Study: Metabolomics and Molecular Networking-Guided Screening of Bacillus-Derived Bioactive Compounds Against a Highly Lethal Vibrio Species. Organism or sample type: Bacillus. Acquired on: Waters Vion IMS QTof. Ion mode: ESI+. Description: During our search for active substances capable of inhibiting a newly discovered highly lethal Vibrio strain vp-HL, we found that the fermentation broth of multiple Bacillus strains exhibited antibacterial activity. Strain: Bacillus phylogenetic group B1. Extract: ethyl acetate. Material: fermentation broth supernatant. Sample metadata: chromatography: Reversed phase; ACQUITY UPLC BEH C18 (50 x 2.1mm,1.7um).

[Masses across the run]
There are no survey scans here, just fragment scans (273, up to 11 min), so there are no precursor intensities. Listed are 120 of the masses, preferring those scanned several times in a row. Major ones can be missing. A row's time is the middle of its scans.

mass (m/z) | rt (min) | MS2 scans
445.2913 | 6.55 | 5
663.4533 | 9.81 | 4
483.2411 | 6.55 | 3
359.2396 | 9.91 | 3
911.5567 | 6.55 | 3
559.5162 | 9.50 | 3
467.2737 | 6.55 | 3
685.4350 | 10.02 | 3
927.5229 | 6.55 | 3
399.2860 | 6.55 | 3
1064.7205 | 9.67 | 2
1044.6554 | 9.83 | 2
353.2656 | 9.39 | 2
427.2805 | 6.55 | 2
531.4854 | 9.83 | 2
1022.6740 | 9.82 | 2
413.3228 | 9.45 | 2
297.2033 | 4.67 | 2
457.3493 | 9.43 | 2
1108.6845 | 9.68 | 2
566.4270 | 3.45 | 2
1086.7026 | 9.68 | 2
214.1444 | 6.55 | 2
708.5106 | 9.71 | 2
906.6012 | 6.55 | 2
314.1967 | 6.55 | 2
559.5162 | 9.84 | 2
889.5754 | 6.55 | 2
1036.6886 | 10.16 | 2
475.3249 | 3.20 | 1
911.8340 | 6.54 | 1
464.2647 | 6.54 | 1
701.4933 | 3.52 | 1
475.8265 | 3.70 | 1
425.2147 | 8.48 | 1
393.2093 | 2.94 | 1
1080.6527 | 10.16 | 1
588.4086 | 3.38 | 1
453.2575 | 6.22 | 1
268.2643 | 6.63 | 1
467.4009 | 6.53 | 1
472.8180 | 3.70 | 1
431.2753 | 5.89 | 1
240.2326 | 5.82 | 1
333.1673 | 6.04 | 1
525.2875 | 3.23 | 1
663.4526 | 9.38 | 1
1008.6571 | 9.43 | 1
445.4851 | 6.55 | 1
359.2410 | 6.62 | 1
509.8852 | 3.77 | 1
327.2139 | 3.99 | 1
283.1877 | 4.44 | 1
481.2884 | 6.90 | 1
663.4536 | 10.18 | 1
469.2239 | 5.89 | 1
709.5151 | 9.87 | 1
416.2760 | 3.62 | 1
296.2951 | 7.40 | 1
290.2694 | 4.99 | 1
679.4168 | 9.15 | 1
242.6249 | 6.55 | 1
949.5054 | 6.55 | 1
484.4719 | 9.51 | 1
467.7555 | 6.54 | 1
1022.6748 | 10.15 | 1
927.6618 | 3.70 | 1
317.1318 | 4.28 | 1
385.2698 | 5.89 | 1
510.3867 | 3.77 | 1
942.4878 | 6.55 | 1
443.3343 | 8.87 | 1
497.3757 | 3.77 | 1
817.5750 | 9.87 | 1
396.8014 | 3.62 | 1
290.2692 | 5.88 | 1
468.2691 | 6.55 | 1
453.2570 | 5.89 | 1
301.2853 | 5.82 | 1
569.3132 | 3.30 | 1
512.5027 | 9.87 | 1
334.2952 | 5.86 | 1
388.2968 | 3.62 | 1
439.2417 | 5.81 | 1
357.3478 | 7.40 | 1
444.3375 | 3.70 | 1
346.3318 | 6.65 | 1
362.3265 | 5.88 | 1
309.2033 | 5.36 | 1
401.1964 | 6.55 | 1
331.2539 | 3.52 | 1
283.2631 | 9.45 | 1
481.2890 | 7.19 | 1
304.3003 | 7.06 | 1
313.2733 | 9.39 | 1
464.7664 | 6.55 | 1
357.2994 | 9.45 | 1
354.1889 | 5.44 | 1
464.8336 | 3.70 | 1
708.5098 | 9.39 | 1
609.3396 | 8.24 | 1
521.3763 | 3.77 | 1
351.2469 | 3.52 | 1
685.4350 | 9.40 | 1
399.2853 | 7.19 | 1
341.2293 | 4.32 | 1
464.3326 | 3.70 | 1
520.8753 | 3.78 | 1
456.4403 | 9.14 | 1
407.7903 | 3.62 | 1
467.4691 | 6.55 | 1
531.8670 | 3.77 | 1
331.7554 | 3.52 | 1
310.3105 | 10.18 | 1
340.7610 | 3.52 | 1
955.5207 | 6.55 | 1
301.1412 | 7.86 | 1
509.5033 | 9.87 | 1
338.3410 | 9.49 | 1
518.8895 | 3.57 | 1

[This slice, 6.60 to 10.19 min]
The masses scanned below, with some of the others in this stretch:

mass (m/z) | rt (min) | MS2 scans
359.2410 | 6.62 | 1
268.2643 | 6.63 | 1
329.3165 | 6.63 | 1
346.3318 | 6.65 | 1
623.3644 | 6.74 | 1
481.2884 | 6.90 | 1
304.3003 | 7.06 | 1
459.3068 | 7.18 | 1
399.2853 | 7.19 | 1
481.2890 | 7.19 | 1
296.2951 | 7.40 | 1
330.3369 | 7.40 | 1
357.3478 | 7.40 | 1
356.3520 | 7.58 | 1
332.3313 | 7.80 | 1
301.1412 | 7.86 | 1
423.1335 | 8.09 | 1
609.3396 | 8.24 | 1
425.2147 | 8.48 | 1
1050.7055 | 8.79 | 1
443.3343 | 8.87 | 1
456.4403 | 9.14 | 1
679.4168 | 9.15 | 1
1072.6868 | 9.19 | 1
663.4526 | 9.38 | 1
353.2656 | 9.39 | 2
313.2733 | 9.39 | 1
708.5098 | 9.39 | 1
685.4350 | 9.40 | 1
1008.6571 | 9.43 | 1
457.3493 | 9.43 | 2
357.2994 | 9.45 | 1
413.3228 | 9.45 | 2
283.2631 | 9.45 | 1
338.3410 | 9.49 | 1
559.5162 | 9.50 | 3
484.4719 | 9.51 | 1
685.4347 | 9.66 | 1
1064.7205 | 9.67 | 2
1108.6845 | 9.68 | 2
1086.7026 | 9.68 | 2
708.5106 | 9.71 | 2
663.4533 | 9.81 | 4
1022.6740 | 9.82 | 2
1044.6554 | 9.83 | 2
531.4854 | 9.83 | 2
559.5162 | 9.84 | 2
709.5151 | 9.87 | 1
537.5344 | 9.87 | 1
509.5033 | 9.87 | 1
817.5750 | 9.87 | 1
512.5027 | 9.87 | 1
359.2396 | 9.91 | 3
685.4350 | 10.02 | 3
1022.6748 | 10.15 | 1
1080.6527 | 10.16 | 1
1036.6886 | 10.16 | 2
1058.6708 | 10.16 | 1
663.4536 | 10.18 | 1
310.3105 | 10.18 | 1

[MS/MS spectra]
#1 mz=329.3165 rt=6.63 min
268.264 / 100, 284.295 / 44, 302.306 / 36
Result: The ion is C19H41N2O2+.
Peak formulas, by exact mass:
- 268.264 C17H34NO+ (C2H7NO lost)
- 284.295 C18H38NO+ (CH3NO lost)
- 302.306 C18H40NO2+ (HCN lost)
Possible structures for C19H40N2O2 [M+H]+ (probability):
- N,N-dimethyl-3-(tetradecanoylamino)propan-1-amine oxide, CCCCCCCCCCCCCC(=O)NCCC[N+](C)(C)[O-], p=0.20
- something else, p=0.80

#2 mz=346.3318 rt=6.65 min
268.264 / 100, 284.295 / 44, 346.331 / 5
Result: The ion is C20H44NO3+.
Peak formulas, by exact mass:
- 268.264 C17H34NO+
- 284.295 C18H38NO+ (C2H6O2 lost)
- 346.331 C20H44NO3+ precursor

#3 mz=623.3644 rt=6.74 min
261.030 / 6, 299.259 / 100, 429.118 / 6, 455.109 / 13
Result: Tentative composition C30H55O13+.
Peak formulas, by exact mass:
- 299.259 C18H35O3+
Possible structures for C30H54O13 [M+H]+ (probability):
- 17-hydroxyoctadec-9-enoic acid 17-O-sophoroside, CC(CCCCCCC=CCCCCCCCC(=O)O)OC1OC(CO)C(O)C(O)C1OC1OC(CO)C(O)C(O)C1O, p=0.20
- 18-hydroxyoctadec-9-enoic acid 18-O-sophoroside, O=C(O)CCCCCCCC=CCCCCCCCCOC1OC(CO)C(O)C(O)C1OC1OC(CO)C(O)C(O)C1O, p=0.08
- something else, p=0.72

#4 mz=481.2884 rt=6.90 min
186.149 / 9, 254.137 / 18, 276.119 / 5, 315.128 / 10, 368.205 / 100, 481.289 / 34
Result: Tentative composition C23H42N2NaO7+.
Peak formulas, by exact mass:
- 186.149 C10H20NO2+
- 254.137 C11H21NNaO4+
- 276.119 C13H19NNaO4+
- 481.289 C23H42N2NaO7+ precursor

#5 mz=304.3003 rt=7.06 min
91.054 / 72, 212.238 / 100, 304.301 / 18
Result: Benzododecinium, CCCCCCCCCCCC[N+](C)(C)Cc1ccccc1 or a close isomer (C21H38N, [M]+). Class: Benzene and substituted derivatives.
Peak formulas, by exact mass:
- 91.054 C7H7+
- 212.238 C14H30N+ (C7H8 lost)
- 304.301 C21H38N+ precursor

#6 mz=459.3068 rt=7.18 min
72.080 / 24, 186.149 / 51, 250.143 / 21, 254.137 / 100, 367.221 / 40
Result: Ion C23H43N2O7+, likely [M+H]+ of C23H42N2O7; structure open. This ion alone may not settle the call.
Peak formulas, by exact mass:
- 72.080 C4H10N+
- 186.149 C10H20NO2+
- 250.143 C14H20NO3+

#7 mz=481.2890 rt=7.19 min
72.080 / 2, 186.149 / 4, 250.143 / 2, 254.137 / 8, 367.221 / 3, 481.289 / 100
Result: Appears at about the same time as scan 6, and the two masses fit one molecule, C23H42N2O7, as [M+H]+ there and [M+Na]+ here. So this ion is probably C23H42N2NaO7+.
Peak formulas, by exact mass:
- 72.080 C4H10N+
- 186.149 C10H20NO2+
- 250.143 C14H20NO3+
- 254.137 C11H21NNaO4+
- 481.289 C23H42N2NaO7+ precursor
Possible structures for C23H42N2O7 [M+Na]+ (probability):
- Subenniatin B, CCC(C)C(C(=O)OC(C(=O)N(C)C(C(=O)O)C(C)C)C(C)C)N(C)C(=O)C(O)C(C)C, p=0.04
- COC(=O)C(C(C)C)N(C)C(=O)C(OC(=O)C(C(C)C)N(C)C(=O)C(O)C(C)C)C(C)C (in silico), p=0.03
- CC(C)CC(C(=O)O)N(C)C(=O)C(OC(=O)C(C(C)C)N(C)C(=O)C(O)C(C)C)C(C)C (in silico), p=0.03
- something else, p=0.90

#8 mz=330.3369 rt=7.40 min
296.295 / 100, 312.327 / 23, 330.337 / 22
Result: The ion is C20H44NO2+.
Peak formulas, by exact mass:
- 296.295 C19H38NO+
- 312.327 C20H42NO+ (H2O lost)
- 330.337 C20H44NO2+ precursor

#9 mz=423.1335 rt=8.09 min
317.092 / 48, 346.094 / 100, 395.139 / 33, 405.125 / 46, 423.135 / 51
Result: Ion C26H19N2O4+, likely [M+H]+ of C26H18N2O4; structure open. Class: Anthracenes.
Peak formulas, by exact mass:
- 317.092 C19H13N2O3+ (C7H6O lost)
- 346.094 C20H14N2O4+•
- 395.139 C25H19N2O3+ (CO lost)
- 405.125 C26H17N2O3+ (H2O lost)
- 423.135 C26H19N2O4+ precursor
Possible structures for C26H18N2O4 [M+H]+ (probability):
- 1,5-dianilino-4,8-dihydroxyanthracene-9,10-dione, O=C1c2c(O)ccc(Nc3ccccc3)c2C(=O)c2c(O)ccc(Nc3ccccc3)c21, p=0.16
- 1,4-dianilino-5,8-dihydroxyanthracene-9,10-dione, O=C1c2c(O)ccc(O)c2C(=O)c2c(Nc3ccccc3)ccc(Nc3ccccc3)c21, p=0.09
- 1,8-dianilino-4,5-dihydroxyanthracene-9,10-dione, O=C1c2c(O)ccc(Nc3ccccc3)c2C(=O)c2c(Nc3ccccc3)ccc(O)c21, p=0.07
- 1,4-diamino-2,3-diphenoxyanthracene-9,10-dione, Nc1c(Oc2ccccc2)c(Oc2ccccc2)c(N)c2c1C(=O)c1ccccc1C2=O, p=0.07
- something else, p=0.61

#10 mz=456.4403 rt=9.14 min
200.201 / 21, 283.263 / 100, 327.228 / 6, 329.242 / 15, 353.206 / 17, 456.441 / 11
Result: The ion is C28H58NO3+.
Peak formulas, by exact mass:
- 200.201 C12H26NO+
- 283.263 C18H35O2+ (C10H23NO lost)
- 456.441 C28H58NO3+ precursor

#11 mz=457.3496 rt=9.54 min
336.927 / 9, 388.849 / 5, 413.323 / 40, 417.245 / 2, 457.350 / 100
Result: The ion is C24H50NaO6+.
Peak formulas, by exact mass:
- 413.323 C22H46NaO5+ (C2H4O lost)
- 457.350 C24H50NaO6+ precursor
Possible structures for C24H50O6 [M+Na]+ (probability):
- CCCCCCCCCCCCCCOCCOCCOCCOCCOCCO, p=0.41
- something else, p=0.59

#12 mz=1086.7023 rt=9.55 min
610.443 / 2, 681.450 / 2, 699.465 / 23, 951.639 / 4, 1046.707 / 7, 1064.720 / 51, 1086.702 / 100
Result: Tentative composition C55H97N7NaO13+. This ion alone may not settle the call.

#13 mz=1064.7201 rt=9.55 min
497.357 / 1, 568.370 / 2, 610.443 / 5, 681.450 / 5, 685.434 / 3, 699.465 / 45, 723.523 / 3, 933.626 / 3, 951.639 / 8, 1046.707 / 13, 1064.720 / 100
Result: Ion C55H98N7O13+, likely [M+H]+ of C55H97N7O13; structure open. Class: Peptidomimetics.
Peak formulas, by exact mass:
- 1046.707 C55H96N7O12+ (H2O lost)
- 1064.720 C55H98N7O13+ precursor

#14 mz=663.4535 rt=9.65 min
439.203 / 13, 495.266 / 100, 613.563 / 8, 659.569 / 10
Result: Formula candidates: C42H64O4P+, score 0.29.

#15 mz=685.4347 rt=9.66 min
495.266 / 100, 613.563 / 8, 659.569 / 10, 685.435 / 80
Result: [M+Na]+ of C42H63O4P; a weak lead is Tris(2,4-di-tert-butylphenyl)phosphate, CC(C)(C)c1ccc(OP(=O)(Oc2ccc(C(C)(C)C)cc2C(C)(C)C)Oc2ccc(C(C)(C)C)cc2C(C)(C)C)c(C(C)(C)C)c1 or something close to it. This scan alone may not settle the call.
Possible structures for C42H63O4P [M+Na]+ (probability):
- Tris(2,4-di-tert-butylphenyl)phosphate, CC(C)(C)c1ccc(OP(=O)(Oc2ccc(C(C)(C)C)cc2C(C)(C)C)Oc2ccc(C(C)(C)C)cc2C(C)(C)C)c(C(C)(C)C)c1, p=0.23
- something else, p=0.77

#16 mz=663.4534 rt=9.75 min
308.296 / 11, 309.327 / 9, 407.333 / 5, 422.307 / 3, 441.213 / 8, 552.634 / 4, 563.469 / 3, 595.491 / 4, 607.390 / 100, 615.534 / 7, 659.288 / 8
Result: Ion C42H64O4P+, likely [M+H]+ of C42H63O4P; structure open. This scan alone may not settle the call.
Peak formulas, by exact mass:
- 407.333 C29H43O+
- 607.390 C38H56O4P+ (C4H8 lost)
Possible structures for C42H63O4P [M+H]+ (probability):
- Tris(2,4-di-tert-butylphenyl)phosphate, CC(C)(C)c1ccc(OP(=O)(Oc2ccc(C(C)(C)C)cc2C(C)(C)C)Oc2ccc(C(C)(C)C)cc2C(C)(C)C)c(C(C)(C)C)c1, p=0.34
- tris[3,5-di(butan-2-yl)phenyl] phosphate, CCC(C)c1cc(OP(=O)(Oc2cc(C(C)CC)cc(C(C)CC)c2)Oc2cc(C(C)CC)cc(C(C)CC)c2)cc(C(C)CC)c1, p=0.06
- something else, p=0.60

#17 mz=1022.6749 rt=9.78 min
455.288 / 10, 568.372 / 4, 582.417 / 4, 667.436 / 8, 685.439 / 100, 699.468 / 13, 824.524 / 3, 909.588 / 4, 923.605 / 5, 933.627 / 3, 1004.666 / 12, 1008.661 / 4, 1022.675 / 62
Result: Surfactin B, CC(C)CCCCCCCCC1CC(=O)NC(CCC(=O)O)C(=O)NC(CC(C)C)C(=O)NC(CC(C)C)C(=O)NC(C(C)C)C(=O)NC(CC(=O)O)C(=O)NC(CC(C)C)C(=O)NC(CC(C)C)C(=O)O1 or a close isomer (C52H91N7O13, [M+H]+).
Peak formulas, by exact mass:
- 923.605 C47H83N6O12+ (C5H9NO lost)
- 1004.666 C52H90N7O12+ (H2O lost)
- 1022.675 C52H92N7O13+ precursor

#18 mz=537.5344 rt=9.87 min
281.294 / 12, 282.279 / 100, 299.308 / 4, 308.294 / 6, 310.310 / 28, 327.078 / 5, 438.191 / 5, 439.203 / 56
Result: Ion C34H69N2O2+, likely [M+H]+ of C34H68N2O2; structure open.
Peak formulas, by exact mass:
- 281.294 C18H37N2+
- 282.279 C18H36NO+
- 308.294 C20H38NO+
- 310.310 C20H40NO+

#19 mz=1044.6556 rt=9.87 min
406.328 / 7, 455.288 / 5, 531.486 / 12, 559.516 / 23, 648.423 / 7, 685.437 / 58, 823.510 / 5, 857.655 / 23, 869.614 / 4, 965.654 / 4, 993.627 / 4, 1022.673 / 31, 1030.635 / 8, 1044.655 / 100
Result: Appears at about the same time as scan 17, and together they fit one molecule, C52H91N7O13, as [M+H]+ there and [M+Na]+ here. That would make the ion C52H91N7NaO13+.

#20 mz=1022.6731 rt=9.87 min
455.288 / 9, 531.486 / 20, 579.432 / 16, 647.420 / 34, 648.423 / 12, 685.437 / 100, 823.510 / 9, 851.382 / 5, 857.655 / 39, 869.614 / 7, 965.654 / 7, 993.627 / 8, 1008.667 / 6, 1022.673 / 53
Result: Tentative composition C52H92N7O13+.
Peak formulas, by exact mass:
- 579.432 C28H59N4O8+
- 823.510 C42H71N4O12+ (C10H21N3O lost)
- 965.654 C50H89N6O12+ (C2H3NO lost)
- 1022.673 C52H92N7O13+ precursor

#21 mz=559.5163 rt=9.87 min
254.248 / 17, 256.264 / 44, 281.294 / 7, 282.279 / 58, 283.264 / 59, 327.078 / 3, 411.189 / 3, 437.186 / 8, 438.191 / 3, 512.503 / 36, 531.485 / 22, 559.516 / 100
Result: Elutes with scan 18, and together they fit one molecule, C34H68N2O2, as [M+H]+ there and [M+Na]+ here. So this ion is probably C34H68N2NaO2+.
Peak formulas, by exact mass:
- 254.248 C16H32NO+
- 256.264 C16H34NO+
- 281.294 C18H37N2+
- 282.279 C18H36NO+
- 283.264 C18H35O2+
- 531.485 C32H64N2NaO2+ (C2H4 lost)
- 559.516 C34H68N2NaO2+ precursor

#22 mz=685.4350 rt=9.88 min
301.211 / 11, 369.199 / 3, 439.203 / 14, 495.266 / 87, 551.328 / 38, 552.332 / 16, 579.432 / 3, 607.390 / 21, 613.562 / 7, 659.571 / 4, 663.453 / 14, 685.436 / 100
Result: Tentatively Tris(2,4-di-tert-butylphenyl)phosphate, CC(C)(C)c1ccc(OP(=O)(Oc2ccc(C(C)(C)C)cc2C(C)(C)C)Oc2ccc(C(C)(C)C)cc2C(C)(C)C)c(C(C)(C)C)c1 (C42H63O4P, [M+Na]+).
Possible structures for C42H63O4P [M+Na]+ (probability):
- Tris(2,4-di-tert-butylphenyl)phosphate, CC(C)(C)c1ccc(OP(=O)(Oc2ccc(C(C)(C)C)cc2C(C)(C)C)Oc2ccc(C(C)(C)C)cc2C(C)(C)C)c(C(C)(C)C)c1, p=0.61
- tris(3,5-ditert-butylphenyl) phosphate, CC(C)(C)c1cc(OP(=O)(Oc2cc(C(C)(C)C)cc(C(C)(C)C)c2)Oc2cc(C(C)(C)C)cc(C(C)(C)C)c2)cc(C(C)(C)C)c1, p=0.05
- something else, p=0.34

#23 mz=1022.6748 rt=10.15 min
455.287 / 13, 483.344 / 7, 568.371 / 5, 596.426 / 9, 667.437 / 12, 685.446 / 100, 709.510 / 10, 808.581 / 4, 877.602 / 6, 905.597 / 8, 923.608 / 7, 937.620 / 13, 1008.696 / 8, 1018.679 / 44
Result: [M+H]+ of C52H91N7O13; probably Surfactin B, CC(C)CCCCCCCCC1CC(=O)NC(CCC(=O)O)C(=O)NC(CC(C)C)C(=O)NC(CC(C)C)C(=O)NC(C(C)C)C(=O)NC(CC(=O)O)C(=O)NC(CC(C)C)C(=O)NC(CC(C)C)C(=O)O1 or a near isomer. Class: Peptidomimetics.
Peak formulas, by exact mass:
- 923.608 C47H83N6O12+ (C5H9NO lost)
- 937.620 C48H85N6O12+ (C4H7NO lost)

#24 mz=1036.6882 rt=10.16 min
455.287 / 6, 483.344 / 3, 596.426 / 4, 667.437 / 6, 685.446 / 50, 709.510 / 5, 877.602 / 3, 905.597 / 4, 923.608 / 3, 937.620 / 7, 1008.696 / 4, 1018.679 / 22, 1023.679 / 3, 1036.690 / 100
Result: The ion is C53H94N7O13+. Class: Peptidomimetics.
Peak formulas, by exact mass:
- 937.620 C48H85N6O12+ (C5H9NO lost)
- 1008.696 C52H94N7O12+ (CO lost)
- 1018.679 C53H92N7O12+ (H2O lost)
- 1036.690 C53H94N7O13+ precursor

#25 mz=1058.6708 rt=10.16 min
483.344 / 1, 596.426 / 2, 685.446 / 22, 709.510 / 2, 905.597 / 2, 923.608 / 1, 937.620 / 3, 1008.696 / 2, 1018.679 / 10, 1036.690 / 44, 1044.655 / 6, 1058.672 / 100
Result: Tentative composition C53H93N7NaO13+.

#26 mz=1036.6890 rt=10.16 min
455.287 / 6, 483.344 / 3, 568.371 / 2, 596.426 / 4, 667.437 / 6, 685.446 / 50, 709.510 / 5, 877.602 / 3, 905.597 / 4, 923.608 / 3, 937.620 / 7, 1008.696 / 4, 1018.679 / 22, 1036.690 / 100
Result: The ion is C53H94N7O13+. Class: Peptidomimetics.
Peak formulas, by exact mass:
- 937.620 C48H85N6O12+ (C5H9NO lost)
- 1008.696 C52H94N7O12+ (CO lost)
- 1018.679 C53H92N7O12+ (H2O lost)
- 1036.690 C53H94N7O13+ precursor

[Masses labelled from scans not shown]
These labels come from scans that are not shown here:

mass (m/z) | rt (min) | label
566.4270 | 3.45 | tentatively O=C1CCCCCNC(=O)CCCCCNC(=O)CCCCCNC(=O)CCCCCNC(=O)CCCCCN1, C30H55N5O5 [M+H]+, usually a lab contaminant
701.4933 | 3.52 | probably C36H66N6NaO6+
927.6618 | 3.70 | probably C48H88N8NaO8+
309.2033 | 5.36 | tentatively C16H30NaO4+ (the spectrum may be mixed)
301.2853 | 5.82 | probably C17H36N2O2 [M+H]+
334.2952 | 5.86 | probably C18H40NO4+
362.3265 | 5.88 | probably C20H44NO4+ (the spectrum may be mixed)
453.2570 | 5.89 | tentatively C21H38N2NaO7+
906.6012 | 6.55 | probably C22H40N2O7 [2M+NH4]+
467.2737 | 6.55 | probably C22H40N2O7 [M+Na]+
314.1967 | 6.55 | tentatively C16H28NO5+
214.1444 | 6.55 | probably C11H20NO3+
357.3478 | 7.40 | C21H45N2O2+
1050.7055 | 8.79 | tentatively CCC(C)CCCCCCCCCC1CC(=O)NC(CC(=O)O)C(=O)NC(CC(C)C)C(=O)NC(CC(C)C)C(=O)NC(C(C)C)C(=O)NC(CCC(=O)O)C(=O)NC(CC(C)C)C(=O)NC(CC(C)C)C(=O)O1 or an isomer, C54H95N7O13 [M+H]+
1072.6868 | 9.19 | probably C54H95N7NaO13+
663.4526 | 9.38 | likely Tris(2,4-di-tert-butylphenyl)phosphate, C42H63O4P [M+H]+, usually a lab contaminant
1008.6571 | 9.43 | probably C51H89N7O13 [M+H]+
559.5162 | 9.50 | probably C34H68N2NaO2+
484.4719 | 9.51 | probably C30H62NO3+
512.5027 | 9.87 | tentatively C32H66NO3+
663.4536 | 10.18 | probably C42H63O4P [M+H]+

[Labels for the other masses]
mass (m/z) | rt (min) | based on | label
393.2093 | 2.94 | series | probably a PEG-type polymer or detergent, one of a series with steps of C2H4O
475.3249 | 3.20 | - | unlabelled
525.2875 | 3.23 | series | probably a PEG-type polymer or detergent, one of a series with steps of C2H4O
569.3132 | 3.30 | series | probably a PEG-type polymer or detergent, one of a series with steps of C2H4O
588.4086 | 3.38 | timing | probably [M+Na]+ of the molecule that gives 566.4270 (C30H55N5O5), usually a lab contaminant
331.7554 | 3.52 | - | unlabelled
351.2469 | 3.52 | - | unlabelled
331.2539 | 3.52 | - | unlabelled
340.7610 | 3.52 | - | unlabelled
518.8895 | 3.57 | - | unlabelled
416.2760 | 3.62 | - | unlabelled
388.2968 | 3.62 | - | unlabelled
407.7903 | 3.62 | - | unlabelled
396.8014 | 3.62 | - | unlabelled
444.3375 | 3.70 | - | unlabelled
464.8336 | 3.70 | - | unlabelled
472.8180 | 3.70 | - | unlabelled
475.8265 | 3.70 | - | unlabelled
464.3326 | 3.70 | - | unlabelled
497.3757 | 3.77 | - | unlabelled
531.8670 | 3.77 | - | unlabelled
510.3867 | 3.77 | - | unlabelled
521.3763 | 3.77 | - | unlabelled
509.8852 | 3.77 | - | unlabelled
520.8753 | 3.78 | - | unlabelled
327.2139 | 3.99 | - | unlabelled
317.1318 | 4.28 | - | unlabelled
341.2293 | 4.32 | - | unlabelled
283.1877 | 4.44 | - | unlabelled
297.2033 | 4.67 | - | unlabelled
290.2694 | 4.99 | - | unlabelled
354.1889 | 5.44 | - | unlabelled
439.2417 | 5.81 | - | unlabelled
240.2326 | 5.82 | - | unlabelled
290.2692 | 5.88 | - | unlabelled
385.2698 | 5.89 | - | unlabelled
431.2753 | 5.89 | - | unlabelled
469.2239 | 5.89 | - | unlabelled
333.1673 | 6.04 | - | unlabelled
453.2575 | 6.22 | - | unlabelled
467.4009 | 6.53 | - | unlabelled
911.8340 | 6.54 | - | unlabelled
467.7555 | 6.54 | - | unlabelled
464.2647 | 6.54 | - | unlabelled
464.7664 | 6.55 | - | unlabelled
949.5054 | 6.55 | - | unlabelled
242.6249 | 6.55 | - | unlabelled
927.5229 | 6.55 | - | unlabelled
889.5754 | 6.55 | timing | probably [2M+H]+ of the molecule that gives 467.2737 (C22H40N2O7)
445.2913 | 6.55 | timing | probably [M+H]+ of the molecule that gives 467.2737 (C22H40N2O7)
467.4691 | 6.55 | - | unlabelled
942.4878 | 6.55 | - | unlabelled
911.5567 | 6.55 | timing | probably [2M+Na]+ of the molecule that gives 467.2737 (C22H40N2O7)
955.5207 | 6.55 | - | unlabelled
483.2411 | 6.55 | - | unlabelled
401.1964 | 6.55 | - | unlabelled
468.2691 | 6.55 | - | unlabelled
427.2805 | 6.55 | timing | probably [M+H-H2O]+ of the molecule that gives 906.6012 (C22H40N2O7)
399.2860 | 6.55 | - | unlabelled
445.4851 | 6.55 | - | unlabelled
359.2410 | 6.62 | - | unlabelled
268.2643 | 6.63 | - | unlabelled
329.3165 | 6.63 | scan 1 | C19H41N2O2+
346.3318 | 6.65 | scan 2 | C20H44NO3+
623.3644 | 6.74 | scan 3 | tentatively C30H55O13+
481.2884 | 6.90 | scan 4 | tentatively C23H42N2NaO7+
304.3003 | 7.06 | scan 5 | Benzododecinium or an isomer, C21H38N [M]+, usually a lab contaminant
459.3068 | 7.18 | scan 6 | probably C23H42N2O7 [M+H]+
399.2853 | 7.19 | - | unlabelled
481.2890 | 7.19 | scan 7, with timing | probably [M+Na]+ of the molecule that gives 459.3068 (C23H42N2O7)
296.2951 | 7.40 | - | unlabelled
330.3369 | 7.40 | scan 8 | C20H44NO2+
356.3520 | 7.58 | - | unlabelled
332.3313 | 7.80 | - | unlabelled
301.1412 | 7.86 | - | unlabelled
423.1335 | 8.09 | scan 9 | probably C26H18N2O4 [M+H]+
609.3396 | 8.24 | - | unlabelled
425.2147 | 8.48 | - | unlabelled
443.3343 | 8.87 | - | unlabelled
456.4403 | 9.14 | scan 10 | C28H58NO3+
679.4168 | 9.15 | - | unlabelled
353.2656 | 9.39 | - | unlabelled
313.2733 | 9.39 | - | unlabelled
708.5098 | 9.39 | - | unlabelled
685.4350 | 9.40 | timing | probably [M+Na]+ of the molecule that gives 663.4526 (likely Tris(2,4-di-tert-butylphenyl)phosphate), usually a lab contaminant
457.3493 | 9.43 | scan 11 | C24H50NaO6+
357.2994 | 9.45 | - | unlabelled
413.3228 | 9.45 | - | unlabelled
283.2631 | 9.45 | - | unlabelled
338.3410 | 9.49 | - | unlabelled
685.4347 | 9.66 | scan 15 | tentatively Tris(2,4-di-tert-butylphenyl)phosphate or an isomer, C42H63O4P [M+Na]+, usually a lab contaminant
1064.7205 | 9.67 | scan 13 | probably C55H97N7O13 [M+H]+
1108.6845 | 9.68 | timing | probably [M+2Na-H]+ of the molecule that gives 1064.7205 (C55H97N7O13)
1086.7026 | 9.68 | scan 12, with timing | probably [M+Na]+ of the molecule that gives 1064.7205 (C55H97N7O13)
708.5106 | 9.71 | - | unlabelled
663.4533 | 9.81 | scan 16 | probably C42H63O4P [M+H]+
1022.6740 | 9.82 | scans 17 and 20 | Surfactin B or an isomer, C52H91N7O13 [M+H]+
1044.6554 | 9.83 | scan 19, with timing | probably [M+Na]+ of the molecule that gives 1022.6740 (Surfactin B or an isomer)
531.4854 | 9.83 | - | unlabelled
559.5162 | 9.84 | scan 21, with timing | probably [M+Na]+ of the molecule that gives 537.5344 (C34H68N2O2)
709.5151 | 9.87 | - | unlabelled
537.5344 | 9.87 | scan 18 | probably C34H68N2O2 [M+H]+
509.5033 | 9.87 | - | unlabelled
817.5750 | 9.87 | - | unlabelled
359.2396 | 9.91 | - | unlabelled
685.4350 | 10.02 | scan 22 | tentatively Tris(2,4-di-tert-butylphenyl)phosphate, C42H63O4P [M+Na]+, usually a lab contaminant
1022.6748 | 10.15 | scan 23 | likely Surfactin B or an isomer, C52H91N7O13 [M+H]+
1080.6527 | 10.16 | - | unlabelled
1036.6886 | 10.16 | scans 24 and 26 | C53H94N7O13+
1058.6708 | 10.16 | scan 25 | tentatively C53H93N7NaO13+
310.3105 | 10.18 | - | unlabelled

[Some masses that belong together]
- At 3.45 min, 2 masses probably come from one molecule, tentatively O=C1CCCCCNC(=O)CCCCCNC(=O)CCCCCNC(=O)CCCCCNC(=O)CCCCCN1 (C30H55N5O5), usually a lab contaminant: 566.4270 [M+H]+ and 588.4086 [M+Na]+.
- At 6.55 min, 2 masses probably come from one molecule, C22H40N2O7: 906.6012 [2M+NH4]+ and 427.2805 [M+H-H2O]+.
- At 6.55 min, 4 masses probably come from one molecule, C22H40N2O7: 467.2737 [M+Na]+, 445.2913 [M+H]+, 889.5754 [2M+H]+ and 911.5567 [2M+Na]+.
- At 7.18 min, 2 masses probably come from one molecule, C23H42N2O7: 459.3068 [M+H]+ and 481.2890 [M+Na]+.
- At 9.38 min, 2 masses probably come from one molecule, likely Tris(2,4-di-tert-butylphenyl)phosphate (C42H63O4P), usually a lab contaminant: 663.4526 [M+H]+ and 685.4350 [M+Na]+.
- At 9.67 min, 3 masses probably come from one molecule, C55H97N7O13: 1064.7205 [M+H]+, 1086.7026 [M+Na]+ and 1108.6845 [M+2Na-H]+.
- At 9.82 min, 2 masses probably come from one molecule, Surfactin B or an isomer (C52H91N7O13): 1022.6740 [M+H]+ and 1044.6554 [M+Na]+.
- At 9.87 min, 2 masses probably come from one molecule, C34H68N2O2: 537.5344 [M+H]+ and 559.5162 [M+Na]+.